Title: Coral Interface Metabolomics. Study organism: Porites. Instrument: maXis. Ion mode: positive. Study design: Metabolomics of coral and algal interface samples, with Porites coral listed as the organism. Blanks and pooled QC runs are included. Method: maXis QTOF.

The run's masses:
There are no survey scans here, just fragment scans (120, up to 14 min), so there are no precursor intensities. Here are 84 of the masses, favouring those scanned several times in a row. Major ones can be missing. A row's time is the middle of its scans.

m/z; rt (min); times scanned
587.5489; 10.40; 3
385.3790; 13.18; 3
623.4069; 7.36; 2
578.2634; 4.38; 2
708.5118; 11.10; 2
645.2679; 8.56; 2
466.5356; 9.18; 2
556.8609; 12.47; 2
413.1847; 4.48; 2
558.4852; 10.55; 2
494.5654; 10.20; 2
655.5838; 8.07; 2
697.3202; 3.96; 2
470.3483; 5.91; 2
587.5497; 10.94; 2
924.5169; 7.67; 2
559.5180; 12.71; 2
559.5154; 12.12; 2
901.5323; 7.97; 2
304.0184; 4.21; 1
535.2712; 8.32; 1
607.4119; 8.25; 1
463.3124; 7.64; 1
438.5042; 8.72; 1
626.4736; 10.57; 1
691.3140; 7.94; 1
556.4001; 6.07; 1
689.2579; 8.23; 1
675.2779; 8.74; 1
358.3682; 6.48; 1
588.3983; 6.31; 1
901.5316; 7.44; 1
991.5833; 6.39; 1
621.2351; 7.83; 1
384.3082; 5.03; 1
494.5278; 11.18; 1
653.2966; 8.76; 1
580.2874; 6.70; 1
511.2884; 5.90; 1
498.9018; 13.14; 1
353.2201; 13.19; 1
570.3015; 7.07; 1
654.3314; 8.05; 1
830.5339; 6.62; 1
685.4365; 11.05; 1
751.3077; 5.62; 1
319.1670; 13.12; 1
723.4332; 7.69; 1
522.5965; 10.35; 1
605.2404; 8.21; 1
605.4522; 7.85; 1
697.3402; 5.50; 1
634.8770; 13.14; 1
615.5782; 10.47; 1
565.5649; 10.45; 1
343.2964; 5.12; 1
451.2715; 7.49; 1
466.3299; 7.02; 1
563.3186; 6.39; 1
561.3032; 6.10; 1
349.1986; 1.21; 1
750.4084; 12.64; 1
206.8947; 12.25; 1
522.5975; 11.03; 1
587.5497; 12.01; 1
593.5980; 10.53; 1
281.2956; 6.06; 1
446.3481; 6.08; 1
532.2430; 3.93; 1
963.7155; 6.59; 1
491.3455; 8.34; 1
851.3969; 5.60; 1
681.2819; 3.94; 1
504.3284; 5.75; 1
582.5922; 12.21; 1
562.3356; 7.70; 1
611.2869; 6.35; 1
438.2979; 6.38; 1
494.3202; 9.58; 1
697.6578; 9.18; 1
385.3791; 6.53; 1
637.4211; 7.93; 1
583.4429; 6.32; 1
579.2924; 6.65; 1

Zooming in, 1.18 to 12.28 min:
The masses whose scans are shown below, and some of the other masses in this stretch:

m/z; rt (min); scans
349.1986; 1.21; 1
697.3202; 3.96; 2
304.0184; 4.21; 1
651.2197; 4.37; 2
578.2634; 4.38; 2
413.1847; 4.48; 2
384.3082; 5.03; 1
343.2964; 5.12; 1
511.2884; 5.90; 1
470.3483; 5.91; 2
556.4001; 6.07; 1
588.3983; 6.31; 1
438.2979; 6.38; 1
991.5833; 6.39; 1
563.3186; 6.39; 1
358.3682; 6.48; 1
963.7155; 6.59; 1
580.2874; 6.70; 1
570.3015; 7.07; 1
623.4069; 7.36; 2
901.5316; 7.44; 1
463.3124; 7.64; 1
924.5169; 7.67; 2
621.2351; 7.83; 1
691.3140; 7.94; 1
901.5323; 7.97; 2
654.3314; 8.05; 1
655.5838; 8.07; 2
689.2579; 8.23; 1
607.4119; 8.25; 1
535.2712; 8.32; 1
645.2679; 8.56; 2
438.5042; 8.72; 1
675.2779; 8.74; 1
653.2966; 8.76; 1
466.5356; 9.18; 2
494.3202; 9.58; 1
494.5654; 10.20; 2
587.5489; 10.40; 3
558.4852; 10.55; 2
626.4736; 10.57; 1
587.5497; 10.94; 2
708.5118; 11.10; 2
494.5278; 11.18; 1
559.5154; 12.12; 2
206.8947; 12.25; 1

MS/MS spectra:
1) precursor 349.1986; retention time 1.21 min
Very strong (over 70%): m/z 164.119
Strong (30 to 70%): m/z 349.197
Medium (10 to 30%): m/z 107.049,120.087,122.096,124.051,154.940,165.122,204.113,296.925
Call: By mass alone: 122.096 C8H12N+, 107.049 C7H7O+. No confident formula. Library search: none.

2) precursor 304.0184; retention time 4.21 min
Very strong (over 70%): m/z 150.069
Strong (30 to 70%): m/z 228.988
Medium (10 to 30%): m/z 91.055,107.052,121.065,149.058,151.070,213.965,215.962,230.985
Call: Mass differences fit C2H5NO2 to 228.988. By mass alone: 91.055 C7H7+. No confident formula. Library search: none.

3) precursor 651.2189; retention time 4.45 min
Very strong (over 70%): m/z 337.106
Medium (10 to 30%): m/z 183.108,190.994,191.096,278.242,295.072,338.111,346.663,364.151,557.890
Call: No confident formula. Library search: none.

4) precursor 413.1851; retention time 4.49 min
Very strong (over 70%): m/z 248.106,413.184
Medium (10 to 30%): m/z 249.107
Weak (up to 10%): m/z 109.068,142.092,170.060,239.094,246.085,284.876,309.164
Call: Tentative composition C26H25N2O3+.
Annotated peaks:
- 170.060 C11H8NO+
- 248.106 C17H14NO+
- 309.164 C24H21+
- 413.184 precursor

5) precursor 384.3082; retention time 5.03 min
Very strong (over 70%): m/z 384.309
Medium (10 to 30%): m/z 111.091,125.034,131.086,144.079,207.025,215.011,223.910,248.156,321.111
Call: Composition C20H43NNaO4+; not identified further. This ion alone may not settle the call.

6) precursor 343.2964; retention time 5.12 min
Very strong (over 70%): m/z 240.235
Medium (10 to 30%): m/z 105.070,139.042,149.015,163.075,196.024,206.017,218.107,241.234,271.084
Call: Tentative composition C19H39N2O3+. Some main peaks are unassigned, so the spectrum may be mixed.

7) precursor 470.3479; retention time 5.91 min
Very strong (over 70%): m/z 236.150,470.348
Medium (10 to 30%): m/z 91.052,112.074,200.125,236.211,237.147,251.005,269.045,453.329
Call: Tentative composition C26H48NO6+.

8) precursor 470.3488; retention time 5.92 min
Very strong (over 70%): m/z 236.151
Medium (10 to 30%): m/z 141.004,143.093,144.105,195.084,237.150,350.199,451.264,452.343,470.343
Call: Tentative composition C26H48NO6+. A better scan would help confirm this.

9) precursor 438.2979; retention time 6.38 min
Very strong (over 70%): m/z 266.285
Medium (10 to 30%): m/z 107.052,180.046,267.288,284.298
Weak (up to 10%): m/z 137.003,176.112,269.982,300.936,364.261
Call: Likely the lipid LPE O-16:1 (C21H44NO6P, [M+H]+).
Annotated peaks:
- 266.285 C18H36N+
- 364.261 C18H39NO4P+

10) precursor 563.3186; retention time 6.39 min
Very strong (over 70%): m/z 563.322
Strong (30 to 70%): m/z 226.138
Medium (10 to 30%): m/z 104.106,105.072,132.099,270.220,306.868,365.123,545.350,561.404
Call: By mass alone: 104.106 C5H14NO+. Commonly read as 104.106 (choline), though other structures fit. No confident formula. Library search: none.

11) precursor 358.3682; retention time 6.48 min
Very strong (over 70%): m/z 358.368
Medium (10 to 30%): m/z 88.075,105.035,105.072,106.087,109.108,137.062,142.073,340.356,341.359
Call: Tentative composition C22H48NO2+.

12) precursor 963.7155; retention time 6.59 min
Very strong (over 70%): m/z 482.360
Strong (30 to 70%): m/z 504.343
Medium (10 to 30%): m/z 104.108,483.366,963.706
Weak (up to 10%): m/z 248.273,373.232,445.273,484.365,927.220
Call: Tentative composition C48H105N2O12P2+. This ion alone may not settle the call.
Annotated peaks:
- 104.108 C5H14NO+
- 373.232 C18H33N2O6+
- 484.365 C27H50NO6+
- 504.343 C26H51NO6P+
- 963.706 precursor

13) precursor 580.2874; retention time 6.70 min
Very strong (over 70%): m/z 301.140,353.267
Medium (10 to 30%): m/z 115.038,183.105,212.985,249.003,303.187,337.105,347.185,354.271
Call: By mass alone: 115.038 C5H7O3+. No confident formula. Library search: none.

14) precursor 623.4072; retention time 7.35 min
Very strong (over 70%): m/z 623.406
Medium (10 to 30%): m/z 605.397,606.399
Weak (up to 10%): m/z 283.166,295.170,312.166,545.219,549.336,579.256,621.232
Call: Tentative composition C40H56NaO4+. A better scan would help confirm this.

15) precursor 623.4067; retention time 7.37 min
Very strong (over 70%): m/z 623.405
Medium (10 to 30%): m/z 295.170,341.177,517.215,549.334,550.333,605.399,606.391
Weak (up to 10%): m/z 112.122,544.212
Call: Tentative composition C40H56NaO4+. A better scan would help confirm this.

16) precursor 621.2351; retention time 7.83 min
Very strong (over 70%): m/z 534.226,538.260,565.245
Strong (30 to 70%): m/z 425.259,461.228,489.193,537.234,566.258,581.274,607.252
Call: Mass differences fit C5H8O4 to 489.193. No confident formula. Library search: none.

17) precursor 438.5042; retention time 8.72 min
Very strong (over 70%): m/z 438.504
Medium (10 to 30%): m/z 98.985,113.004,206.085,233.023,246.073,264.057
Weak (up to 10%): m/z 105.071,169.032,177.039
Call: Tentative composition C30H64N+. A better scan would help confirm this.

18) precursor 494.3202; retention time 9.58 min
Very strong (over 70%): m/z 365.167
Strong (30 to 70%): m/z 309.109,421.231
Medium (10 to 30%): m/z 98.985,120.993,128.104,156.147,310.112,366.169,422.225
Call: No confident formula. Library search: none.

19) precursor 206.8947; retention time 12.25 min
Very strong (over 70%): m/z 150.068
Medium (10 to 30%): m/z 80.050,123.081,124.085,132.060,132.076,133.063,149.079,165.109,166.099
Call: No confident formula. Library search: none.

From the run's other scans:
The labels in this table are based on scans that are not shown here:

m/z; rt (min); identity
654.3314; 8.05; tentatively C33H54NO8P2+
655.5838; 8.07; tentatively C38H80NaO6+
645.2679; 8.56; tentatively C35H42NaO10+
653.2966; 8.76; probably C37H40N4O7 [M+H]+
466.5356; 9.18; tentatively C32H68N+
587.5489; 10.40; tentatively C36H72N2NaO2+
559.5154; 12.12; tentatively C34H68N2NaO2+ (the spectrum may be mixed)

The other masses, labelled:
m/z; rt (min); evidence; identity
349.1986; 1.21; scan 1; unlabelled
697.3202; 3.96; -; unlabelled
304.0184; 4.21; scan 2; unlabelled
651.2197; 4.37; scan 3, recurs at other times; unlabelled (perhaps background, or a peak's tail)
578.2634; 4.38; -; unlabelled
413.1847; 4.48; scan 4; tentatively C26H25N2O3+
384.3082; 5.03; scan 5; probably C20H43NNaO4+
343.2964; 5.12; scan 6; tentatively C19H39N2O3+ (the spectrum may be mixed)
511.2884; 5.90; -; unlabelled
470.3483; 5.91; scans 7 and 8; tentatively C26H48NO6+
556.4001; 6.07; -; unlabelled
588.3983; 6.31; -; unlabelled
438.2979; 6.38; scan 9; likely LPE O-16:1, C21H44NO6P [M+H]+
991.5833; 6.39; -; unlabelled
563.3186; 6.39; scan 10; unlabelled
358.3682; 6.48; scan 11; tentatively C22H48NO2+
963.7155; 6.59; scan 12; tentatively C48H105N2O12P2+
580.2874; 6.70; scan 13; unlabelled
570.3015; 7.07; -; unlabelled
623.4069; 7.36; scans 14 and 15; tentatively C40H56NaO4+
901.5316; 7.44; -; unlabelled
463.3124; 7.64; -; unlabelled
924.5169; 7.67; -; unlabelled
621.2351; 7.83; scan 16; unlabelled
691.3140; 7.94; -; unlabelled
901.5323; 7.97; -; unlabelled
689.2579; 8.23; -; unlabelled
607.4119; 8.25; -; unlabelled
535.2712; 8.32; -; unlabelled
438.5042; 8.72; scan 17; tentatively C30H64N+
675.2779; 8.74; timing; probably [M+Na]+ of the molecule that gives 653.2966 (C37H40N4O7)
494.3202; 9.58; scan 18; unlabelled
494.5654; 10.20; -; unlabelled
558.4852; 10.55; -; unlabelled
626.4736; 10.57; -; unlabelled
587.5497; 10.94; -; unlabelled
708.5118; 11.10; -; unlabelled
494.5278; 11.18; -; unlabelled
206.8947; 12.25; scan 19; unlabelled

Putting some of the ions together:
- At 8.76 min, 2 masses probably come from one molecule, C37H40N4O7: 653.2966 [M+H]+ and 675.2779 [M+Na]+.